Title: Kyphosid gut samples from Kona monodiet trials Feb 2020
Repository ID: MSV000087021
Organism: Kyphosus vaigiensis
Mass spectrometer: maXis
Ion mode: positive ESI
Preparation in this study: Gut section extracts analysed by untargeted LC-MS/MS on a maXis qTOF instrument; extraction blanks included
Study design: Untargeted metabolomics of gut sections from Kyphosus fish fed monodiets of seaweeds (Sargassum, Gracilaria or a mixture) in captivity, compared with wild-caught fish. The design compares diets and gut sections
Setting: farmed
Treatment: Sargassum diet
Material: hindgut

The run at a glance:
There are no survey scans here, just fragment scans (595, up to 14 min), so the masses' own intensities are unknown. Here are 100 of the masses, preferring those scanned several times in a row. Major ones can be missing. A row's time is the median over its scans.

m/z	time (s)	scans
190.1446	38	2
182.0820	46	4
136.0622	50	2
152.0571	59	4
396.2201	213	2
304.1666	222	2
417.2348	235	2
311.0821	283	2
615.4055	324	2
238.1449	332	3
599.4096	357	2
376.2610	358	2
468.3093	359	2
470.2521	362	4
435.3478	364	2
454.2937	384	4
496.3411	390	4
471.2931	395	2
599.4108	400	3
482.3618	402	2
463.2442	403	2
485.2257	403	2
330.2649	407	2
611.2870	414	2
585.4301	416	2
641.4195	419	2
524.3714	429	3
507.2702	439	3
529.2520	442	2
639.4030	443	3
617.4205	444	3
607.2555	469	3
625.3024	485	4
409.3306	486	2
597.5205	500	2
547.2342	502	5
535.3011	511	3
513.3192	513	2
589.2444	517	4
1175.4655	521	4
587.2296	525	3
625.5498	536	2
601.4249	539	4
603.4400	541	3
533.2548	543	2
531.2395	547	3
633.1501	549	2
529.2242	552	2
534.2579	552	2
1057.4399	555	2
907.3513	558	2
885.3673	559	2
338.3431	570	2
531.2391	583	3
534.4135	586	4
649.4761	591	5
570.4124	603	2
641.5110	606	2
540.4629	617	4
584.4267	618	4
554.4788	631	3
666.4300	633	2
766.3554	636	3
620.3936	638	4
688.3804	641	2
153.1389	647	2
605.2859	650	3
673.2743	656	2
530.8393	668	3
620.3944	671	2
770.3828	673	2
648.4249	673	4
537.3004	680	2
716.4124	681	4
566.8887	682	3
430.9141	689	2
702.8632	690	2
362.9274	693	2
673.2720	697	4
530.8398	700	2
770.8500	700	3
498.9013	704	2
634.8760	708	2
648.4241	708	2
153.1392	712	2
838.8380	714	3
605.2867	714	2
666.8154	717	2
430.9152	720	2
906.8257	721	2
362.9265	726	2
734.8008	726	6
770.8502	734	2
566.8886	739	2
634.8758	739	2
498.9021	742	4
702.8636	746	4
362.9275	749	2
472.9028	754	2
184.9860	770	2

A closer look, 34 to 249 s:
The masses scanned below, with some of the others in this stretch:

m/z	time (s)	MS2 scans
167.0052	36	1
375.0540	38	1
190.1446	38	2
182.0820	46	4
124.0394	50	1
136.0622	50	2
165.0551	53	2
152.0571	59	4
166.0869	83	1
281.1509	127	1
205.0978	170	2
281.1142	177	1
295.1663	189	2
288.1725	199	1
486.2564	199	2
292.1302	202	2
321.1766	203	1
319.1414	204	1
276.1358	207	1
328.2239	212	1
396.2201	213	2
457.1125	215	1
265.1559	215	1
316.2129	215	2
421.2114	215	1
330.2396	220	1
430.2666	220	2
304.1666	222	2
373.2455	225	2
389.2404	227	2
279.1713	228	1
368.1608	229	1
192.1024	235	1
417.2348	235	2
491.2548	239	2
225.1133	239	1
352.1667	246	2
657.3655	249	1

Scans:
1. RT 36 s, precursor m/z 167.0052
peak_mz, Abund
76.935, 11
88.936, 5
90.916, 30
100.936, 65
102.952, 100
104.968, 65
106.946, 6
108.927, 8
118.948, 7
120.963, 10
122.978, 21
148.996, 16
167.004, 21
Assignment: Likely inorganic or metal-containing ion. Estimated probability 0.65.

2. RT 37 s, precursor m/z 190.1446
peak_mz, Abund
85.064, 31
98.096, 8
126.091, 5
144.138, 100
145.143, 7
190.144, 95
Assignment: C9H20NO3+; most likely C9H19NO3 as [M+H]+. No structure assigned. Estimated probability 0.78.
Peak formulas, by exact mass:
- 190.144: C9H20NO3+ precursor
- 144.138: C8H18NO+
- 126.091: C7H12NO+
- 98.096: C6H12N+
- 85.064: C5H9O+

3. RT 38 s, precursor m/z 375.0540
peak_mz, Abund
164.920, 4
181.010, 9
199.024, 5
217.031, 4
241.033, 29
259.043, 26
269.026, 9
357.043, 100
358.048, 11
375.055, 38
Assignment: C12H16NaO12+; most likely C12H16O12 as [M+Na]+. No structure assigned. Estimated probability 0.98.
Peak formulas, by exact mass:
- 375.055: C12H16NaO12+ precursor
- 357.043: C12H14NaO11+
- 269.026: C9H10NaO8+
- 241.033: C10H9O7+
- 217.031: C6H10NaO7+
- 199.024: C8H7O6+
- 181.010: C6H6NaO5+
Chance of each structure for C12H16O12 [M+Na]+:
- Oligouronides, O=C(O)C1=CC(O)C(O)C(OC2C(C(=O)O)OC(O)C(O)C2O)O1: 0.38
- O=C1OC(C(O)COC(=O)C2OC(O)C(O)C(O)C2O)C(O)=C1O: 0.08
- none of these: 0.54

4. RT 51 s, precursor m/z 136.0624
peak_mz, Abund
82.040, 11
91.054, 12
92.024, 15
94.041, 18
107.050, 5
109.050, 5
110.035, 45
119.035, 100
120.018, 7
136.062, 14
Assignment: The ion is C5H6N5+. Estimated probability 1.00. Likely class: Imidazopyrimidines.
Peak formulas, by exact mass:
- 136.062: C5H6N5+ precursor
- 119.035: C5H3N4+
- 94.041: C4H4N3+
- 92.024: C4H2N3+
- 82.040: C3H4N3+

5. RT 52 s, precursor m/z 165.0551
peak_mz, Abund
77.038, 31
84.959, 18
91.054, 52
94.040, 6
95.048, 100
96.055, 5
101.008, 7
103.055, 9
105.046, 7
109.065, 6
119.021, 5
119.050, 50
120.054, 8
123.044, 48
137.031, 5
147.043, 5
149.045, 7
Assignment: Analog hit: Tropic acid | O=C(O)C(CO)c1ccccc1 | [M+H-H2O]+ | delta +15.9949 | +O. Ion formula C9H9O3+. The scaffold is a hypothesis.
Peak formulas, by exact mass:
- 123.044: C7H7O2+
- 119.050: C8H7O+
- 109.065: C7H9O+
- 103.055: C8H7+
- 95.048: C6H7O+
- 91.054: C7H7+
- 77.038: C6H5+

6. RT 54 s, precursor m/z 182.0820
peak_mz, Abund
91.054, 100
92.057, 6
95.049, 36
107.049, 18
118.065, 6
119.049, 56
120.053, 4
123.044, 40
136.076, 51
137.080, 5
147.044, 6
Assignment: C9H11NO3, seen as [M+H]+. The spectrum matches Tyrosine, NC(Cc1ccc(O)cc1)C(=O)O (MSI level 2). Class: Carboxylic acids and derivatives.
Peak formulas, by exact mass:
- 147.044: C9H7O2+
- 136.076: C8H10NO+ tyrosine immonium
- 123.044: C7H7O2+
- 119.049: C8H7O+
- 118.065: C8H8N+
- 107.049: C7H7O+ hydroxybenzyl
- 95.049: C6H7O+
- 91.054: C7H7+ benzyl/tropylium

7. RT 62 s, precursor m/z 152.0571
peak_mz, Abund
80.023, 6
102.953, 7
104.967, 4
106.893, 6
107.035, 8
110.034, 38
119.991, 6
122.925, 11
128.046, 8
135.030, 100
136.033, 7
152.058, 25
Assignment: The ion is C5H6N5O+. Estimated probability 1.00. Likely class: Imidazopyrimidines.
Peak formulas, by exact mass:
- 152.058: C5H6N5O+ precursor
- 135.030: C5H3N4O+
- 110.034: C4H4N3O+
- 107.035: C4H3N4+

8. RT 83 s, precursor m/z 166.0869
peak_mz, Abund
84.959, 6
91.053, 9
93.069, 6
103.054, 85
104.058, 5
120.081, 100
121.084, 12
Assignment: [M+H]+ of Phenylalanine (C9H11NO2); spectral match. NC(Cc1ccccc1)C(=O)O. (Organic acids and derivatives > Carboxylic acids and derivatives).
Peak formulas, by exact mass:
- 120.081: C8H10N+ phenylalanine immonium
- 103.054: C8H7+
- 93.069: C7H9+
- 91.053: C7H7+ benzyl/tropylium

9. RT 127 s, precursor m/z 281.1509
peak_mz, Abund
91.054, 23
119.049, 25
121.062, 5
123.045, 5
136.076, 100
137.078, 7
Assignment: Tentative: Tyrosyl-Valine (C14H20N2O4, [M+H]+), CC(C)C(NC(=O)C(N)Cc1ccc(O)cc1)C(=O)O, or a close isomer. (Carboxylic acids and derivatives).
Peak formulas, by exact mass:
- 136.076: C8H10NO+
- 119.049: C8H7O+
- 91.054: C7H7+

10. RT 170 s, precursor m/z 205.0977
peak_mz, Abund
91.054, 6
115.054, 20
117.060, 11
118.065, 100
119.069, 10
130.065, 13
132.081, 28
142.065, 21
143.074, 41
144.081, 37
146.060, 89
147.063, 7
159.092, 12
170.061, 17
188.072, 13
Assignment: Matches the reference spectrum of Tryptophan. Formula C11H12N2O2, ion [M+H]+, structure OC(=O)C(N)Cc1c[nH]c2ccccc12. Belongs to Organoheterocyclic compounds > Indoles and derivatives.
Peak formulas, by exact mass:
- 170.061: C11H8NO+
- 159.092: C10H11N2+ tryptophan immonium
- 146.060: C9H8NO+
- 144.081: C10H10N+
- 143.074: C10H9N+•
- 142.065: C10H8N+
- 132.081: C9H10N+
- 130.065: C9H8N+ indolylmethyl (quinolinium)
- 118.065: C8H8N+
- 115.054: C9H7+
- 91.054: C7H7+

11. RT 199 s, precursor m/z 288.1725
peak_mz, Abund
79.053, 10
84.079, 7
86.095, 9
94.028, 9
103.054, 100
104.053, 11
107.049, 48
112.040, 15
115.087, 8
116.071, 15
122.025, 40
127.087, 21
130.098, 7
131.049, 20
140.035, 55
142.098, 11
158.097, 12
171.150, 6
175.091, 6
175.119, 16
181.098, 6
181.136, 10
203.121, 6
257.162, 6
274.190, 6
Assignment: By mass alone: 171.150 C9H19N2O+, 127.087 C6H11N2O+, 116.071 C5H10NO2+, 115.087 C5H11N2O+, 112.040 C5H6NO2+, 103.054 C8H7+.

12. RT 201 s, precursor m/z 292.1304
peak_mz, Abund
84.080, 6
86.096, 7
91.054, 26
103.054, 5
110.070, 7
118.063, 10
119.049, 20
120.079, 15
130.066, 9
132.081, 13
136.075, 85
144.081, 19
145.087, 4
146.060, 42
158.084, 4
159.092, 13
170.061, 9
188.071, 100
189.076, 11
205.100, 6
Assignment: The ion is C14H18N3O4+. Estimated probability 0.99. Likely class: Carboxylic acids and derivatives.
Peak formulas, by exact mass:
- 188.071: C11H10NO2+
- 159.092: C10H11N2+
- 146.060: C9H8NO+
- 144.081: C10H10N+
- 136.075: C8H10NO+
- 132.081: C9H10N+
- 130.066: C9H8N+
- 119.049: C8H7O+
- 103.054: C8H7+
- 91.054: C7H7+
- 86.096: C5H12N+

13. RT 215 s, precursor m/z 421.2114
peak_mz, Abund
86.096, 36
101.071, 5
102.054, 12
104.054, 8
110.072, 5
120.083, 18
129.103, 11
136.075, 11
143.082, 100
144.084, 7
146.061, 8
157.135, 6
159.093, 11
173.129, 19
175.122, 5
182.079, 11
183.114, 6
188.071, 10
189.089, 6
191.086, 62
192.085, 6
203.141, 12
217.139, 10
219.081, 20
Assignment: By mass alone: 143.082 C6H11N2O2+, 129.103 C6H13N2O+, 102.054 C4H8NO2+, 101.071 C4H9N2O+, 86.096 C5H12N+.

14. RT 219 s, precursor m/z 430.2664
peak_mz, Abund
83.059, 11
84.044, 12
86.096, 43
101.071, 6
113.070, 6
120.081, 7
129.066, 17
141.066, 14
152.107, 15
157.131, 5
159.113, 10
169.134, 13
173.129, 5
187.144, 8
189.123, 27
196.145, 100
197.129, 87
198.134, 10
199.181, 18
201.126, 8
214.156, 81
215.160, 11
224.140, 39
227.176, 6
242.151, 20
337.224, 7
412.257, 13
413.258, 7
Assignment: C19H36N5O6+; most likely C19H35N5O6 as [M+H]+. No structure assigned. Estimated probability 0.97.
Peak formulas, by exact mass:
- 412.257: C19H34N5O5+
- 337.224: C17H29N4O3+
- 227.176: C12H23N2O2+
- 224.140: C13H20O3+•
- 199.181: C11H23N2O+
- 197.129: C10H17N2O2+
- 189.123: C8H17N2O3+
- 187.144: C9H19N2O2+
- 173.129: C8H17N2O2+
- 169.134: C9H17N2O+
- 159.113: C7H15N2O2+
- 152.107: C9H14NO+
- 141.066: C6H9N2O2+
- 129.066: C5H9N2O2+
- 120.081: C8H10N+
- 101.071: C4H9N2O+
- 86.096: C5H12N+
- 84.044: C4H6NO+
Chance of each structure for C19H35N5O6 [M+H]+:
- CC(C)CC(NC(=O)C(N)CCC(N)=O)C(=O)NC(CC(C)C)C(=O)NCC(=O)O: 0.15
- none of these: 0.85

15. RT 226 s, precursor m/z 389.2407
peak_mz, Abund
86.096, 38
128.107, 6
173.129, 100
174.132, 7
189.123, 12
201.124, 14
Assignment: C17H33N4O6+; most likely C17H32N4O6 as [M+H]+. No structure assigned. Estimated probability 0.97. Likely class: Polypeptides.
Peak formulas, by exact mass:
- 201.124: C9H17N2O3+
- 189.123: C8H17N2O3+
- 173.129: C8H17N2O2+
- 128.107: C7H14NO+
- 86.096: C5H12N+
Chance of each structure for C17H32N4O6 [M+H]+:
- CC(C)CC(NC(=O)C(N)CO)C(=O)NC(CC(C)C)C(=O)NCC(=O)O (in silico): 0.12
- CCC(C)C(NC(=O)C(N)CO)C(=O)NC(CC(C)C)C(=O)NCC(=O)O (in silico): 0.03
- none of these: 0.85

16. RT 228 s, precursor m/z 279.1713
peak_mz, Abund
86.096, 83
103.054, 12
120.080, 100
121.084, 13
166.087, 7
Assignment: Neutral formula C15H22N2O3 ([M+H]+); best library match H-Leu-Phe-OH, SMILES CC(C)CC(N)C(=O)NC(Cc1ccccc1)C(=O)O. Stereochemistry is not determined. (Organic acids and derivatives > Carboxylic acids and derivatives).
Peak formulas, by exact mass:
- 166.087: C9H12NO2+
- 120.080: C8H10N+
- 103.054: C8H7+
- 86.096: C5H12N+

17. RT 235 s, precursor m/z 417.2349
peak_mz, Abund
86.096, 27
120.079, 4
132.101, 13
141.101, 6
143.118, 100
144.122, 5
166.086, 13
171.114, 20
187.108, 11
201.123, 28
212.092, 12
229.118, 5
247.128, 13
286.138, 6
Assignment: C18H33N4O7+; most likely C18H32N4O7 as [M+H]+. No structure assigned. Estimated probability 0.98. Likely class: Polypeptides.
Peak formulas, by exact mass:
- 286.138: C12H20N3O5+
- 247.128: C10H19N2O5+
- 229.118: C10H17N2O4+
- 212.092: C10H14NO4+
- 201.123: C9H17N2O3+
- 187.108: C8H15N2O3+
- 166.086: C9H12NO2+
- 143.118: C7H15N2O+
- 141.101: C7H13N2O+
- 132.101: C6H14NO2+
- 86.096: C5H12N+

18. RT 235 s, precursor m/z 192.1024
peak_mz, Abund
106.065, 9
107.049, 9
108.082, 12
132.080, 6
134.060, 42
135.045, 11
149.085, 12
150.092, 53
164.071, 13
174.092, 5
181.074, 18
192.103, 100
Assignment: The ion is C11H14NO2+. Estimated probability 1.00. Likely class: Pyridines and derivatives.
Peak formulas, by exact mass:
- 192.103: C11H14NO2+ precursor
- 174.092: C11H12NO+
- 164.071: C9H10NO2+
- 150.092: C9H12NO+
- 135.045: C8H7O2+
- 134.060: C8H8NO+
- 132.080: C9H10N+
- 107.049: C7H7O+
- 106.065: C7H8N+

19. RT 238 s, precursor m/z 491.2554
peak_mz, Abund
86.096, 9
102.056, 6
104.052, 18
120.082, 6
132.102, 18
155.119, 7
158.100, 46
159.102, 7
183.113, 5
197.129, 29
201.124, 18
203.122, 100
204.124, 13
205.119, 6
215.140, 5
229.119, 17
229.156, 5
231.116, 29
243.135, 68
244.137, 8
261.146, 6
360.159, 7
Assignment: C21H39N4O7S+; most likely C21H38N4O7S as [M+H]+. No structure assigned. Estimated probability 0.98. Likely class: Carboxylic acids and derivatives.
Peak formulas, by exact mass:
- 360.159: C15H26N3O5S+
- 243.135: C14H17N3O+•
- 229.119: C10H17N2O4+
- 215.140: C10H19N2O3+
- 203.122: C9H19N2OS+
- 201.124: C9H17N2O3+
- 197.129: C10H17N2O2+
- 183.113: C9H15N2O2+
- 158.100: C8H16NS+
- 132.102: C6H14NO2+
- 104.052: C4H10NS+
- 86.096: C5H12N+

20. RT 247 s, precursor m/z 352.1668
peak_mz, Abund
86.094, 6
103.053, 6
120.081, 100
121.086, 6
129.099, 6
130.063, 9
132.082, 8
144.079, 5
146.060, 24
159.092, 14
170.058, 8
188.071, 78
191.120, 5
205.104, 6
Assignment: [M+H]+, C20H21N3O3, NC(Cc1ccccc1)C(=O)NC(Cc1c[nH]c2ccccc12)C(=O)O, H-phe-trp-oh [level 2]. Compound class: Organic acids and derivatives > Carboxylic acids and derivatives.
Peak formulas, by exact mass:
- 188.071: C11H10NO2+
- 159.092: C10H11N2+ tryptophan immonium
- 146.060: C9H8NO+
- 120.081: C8H10N+ phenylalanine immonium
- 103.053: C8H7+

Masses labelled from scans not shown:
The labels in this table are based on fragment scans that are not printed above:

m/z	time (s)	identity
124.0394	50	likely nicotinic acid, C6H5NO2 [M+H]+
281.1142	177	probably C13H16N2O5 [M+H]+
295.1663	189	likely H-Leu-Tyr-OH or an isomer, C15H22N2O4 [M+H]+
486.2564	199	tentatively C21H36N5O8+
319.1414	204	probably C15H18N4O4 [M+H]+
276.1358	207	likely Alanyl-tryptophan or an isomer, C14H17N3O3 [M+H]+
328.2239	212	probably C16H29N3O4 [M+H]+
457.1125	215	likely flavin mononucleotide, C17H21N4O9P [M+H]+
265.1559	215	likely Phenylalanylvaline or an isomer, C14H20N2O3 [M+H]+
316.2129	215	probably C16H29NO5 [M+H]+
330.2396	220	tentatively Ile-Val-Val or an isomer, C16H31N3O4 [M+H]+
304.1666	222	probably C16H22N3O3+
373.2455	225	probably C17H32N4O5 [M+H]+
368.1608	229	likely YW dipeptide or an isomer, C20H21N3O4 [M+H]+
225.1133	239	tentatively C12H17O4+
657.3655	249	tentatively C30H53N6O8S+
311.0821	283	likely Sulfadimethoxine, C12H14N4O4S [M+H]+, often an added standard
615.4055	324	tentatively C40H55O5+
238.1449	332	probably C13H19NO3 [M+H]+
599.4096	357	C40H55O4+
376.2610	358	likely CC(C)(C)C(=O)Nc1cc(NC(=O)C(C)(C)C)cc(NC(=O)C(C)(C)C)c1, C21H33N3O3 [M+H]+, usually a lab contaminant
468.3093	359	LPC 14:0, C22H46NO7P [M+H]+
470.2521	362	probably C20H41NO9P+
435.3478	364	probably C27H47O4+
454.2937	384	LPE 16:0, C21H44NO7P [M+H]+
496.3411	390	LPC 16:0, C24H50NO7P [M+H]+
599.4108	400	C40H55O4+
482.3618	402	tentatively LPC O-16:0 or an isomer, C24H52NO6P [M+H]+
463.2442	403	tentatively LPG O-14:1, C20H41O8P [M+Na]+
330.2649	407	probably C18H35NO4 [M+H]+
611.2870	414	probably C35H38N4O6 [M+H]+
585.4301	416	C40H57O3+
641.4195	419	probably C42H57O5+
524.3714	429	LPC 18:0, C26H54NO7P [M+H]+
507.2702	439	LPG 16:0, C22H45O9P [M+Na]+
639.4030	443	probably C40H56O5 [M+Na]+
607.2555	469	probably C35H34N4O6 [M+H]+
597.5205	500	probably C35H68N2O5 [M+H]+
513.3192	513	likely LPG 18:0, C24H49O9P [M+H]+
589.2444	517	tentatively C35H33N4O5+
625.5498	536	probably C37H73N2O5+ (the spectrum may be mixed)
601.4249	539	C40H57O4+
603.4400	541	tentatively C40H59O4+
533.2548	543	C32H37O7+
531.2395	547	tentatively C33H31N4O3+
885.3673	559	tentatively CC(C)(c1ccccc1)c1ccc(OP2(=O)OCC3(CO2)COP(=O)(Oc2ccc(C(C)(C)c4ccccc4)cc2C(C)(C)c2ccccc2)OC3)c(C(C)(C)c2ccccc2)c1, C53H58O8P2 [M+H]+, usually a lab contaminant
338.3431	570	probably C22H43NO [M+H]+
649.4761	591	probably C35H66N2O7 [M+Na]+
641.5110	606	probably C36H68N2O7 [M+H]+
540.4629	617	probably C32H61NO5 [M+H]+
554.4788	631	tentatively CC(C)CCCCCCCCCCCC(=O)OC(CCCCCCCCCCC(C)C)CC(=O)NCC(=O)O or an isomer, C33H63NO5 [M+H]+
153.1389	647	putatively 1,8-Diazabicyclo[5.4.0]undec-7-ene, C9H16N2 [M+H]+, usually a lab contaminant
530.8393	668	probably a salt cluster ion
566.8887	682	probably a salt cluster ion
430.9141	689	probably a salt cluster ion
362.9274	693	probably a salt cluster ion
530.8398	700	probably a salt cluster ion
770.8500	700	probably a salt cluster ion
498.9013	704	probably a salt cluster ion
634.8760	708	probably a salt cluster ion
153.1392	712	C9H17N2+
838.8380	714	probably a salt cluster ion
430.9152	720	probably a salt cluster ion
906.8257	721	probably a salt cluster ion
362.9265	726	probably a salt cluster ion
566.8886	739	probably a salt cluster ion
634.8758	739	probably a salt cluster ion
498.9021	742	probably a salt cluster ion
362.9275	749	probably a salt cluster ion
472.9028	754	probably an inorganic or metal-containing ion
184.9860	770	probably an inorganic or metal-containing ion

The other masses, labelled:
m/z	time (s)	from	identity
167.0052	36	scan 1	probably an inorganic or metal-containing ion
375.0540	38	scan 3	probably C12H16O12 [M+Na]+
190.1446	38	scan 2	probably C9H19NO3 [M+H]+
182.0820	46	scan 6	putatively Tyrosine, C9H11NO3 [M+H]+
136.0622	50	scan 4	C5H6N5+
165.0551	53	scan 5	C9H9O3+
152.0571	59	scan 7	C5H6N5O+
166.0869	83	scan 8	putatively Phenylalanine, C9H11NO2 [M+H]+
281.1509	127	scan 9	tentatively Tyrosyl-Valine or an isomer, C14H20N2O4 [M+H]+
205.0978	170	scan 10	putatively Tryptophan, C11H12N2O2 [M+H]+
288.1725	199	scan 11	no label
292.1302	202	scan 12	C14H18N3O4+
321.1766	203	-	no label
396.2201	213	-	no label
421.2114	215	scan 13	no label
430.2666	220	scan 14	probably C19H35N5O6 [M+H]+
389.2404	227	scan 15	probably C17H32N4O6 [M+H]+
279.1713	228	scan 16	putatively H-Leu-Phe-OH or an isomer, C15H22N2O3 [M+H]+
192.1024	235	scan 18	C11H14NO2+
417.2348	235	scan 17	probably C18H32N4O7 [M+H]+
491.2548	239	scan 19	probably C21H38N4O7S [M+H]+
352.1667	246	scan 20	putatively H-phe-trp-oh, C20H21N3O3 [M+H]+
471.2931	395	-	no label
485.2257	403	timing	probably [M+2Na-H]+ of the molecule that gives 463.2442 (tentatively LPG O-14:1)
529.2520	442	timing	probably [M+2Na-H]+ of the molecule that gives 507.2702 (LPG 16:0)
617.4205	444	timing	probably [M+H]+ of the molecule that gives 639.4030 (C40H56O5)
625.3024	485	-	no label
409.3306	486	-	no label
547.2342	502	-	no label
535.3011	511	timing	probably [M+Na]+ of the molecule that gives 513.3192 (likely LPG 18:0)
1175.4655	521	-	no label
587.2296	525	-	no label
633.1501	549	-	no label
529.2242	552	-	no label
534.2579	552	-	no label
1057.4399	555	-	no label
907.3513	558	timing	probably [M+Na]+ of the molecule that gives 885.3673 (C53H58O8P2), usually a lab contaminant
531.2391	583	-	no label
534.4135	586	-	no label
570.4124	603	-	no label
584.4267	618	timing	probably [M+2Na-H]+ of the molecule that gives 540.4629 (C32H61NO5)
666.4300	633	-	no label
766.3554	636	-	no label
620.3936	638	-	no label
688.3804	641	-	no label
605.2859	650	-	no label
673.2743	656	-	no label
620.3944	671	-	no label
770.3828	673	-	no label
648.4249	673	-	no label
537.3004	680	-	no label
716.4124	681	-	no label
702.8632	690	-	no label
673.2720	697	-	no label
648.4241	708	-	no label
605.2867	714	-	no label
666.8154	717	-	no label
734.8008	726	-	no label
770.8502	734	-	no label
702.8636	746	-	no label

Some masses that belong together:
- At 403 s, 2 masses probably come from one molecule, tentatively LPG O-14:1 (C20H41O8P): 463.2442 [M+Na]+ and 485.2257 [M+2Na-H]+.
- At 439 s, 2 masses probably come from one molecule, LPG 16:0 (C22H45O9P): 507.2702 [M+Na]+ and 529.2520 [M+2Na-H]+.
- At 443 s, 2 masses probably come from one molecule, C40H56O5: 639.4030 [M+Na]+ and 617.4205 [M+H]+.
- At 513 s, 2 masses probably come from one molecule, likely LPG 18:0 (C24H49O9P): 513.3192 [M+H]+ and 535.3011 [M+Na]+.
- At 559 s, 2 masses probably come from one molecule, tentatively CC(C)(c1ccccc1)c1ccc(OP2(=O)OCC3(CO2)COP(=O)(Oc2ccc(C(C)(C)c4ccccc4)cc2C(C)(C)c2ccccc2)OC3)c(C(C)(C)c2ccccc2)c1 (C53H58O8P2), usually a lab contaminant: 885.3673 [M+H]+ and 907.3513 [M+Na]+.
- At 617 s, 2 masses probably come from one molecule, C32H61NO5: 540.4629 [M+H]+ and 584.4267 [M+2Na-H]+.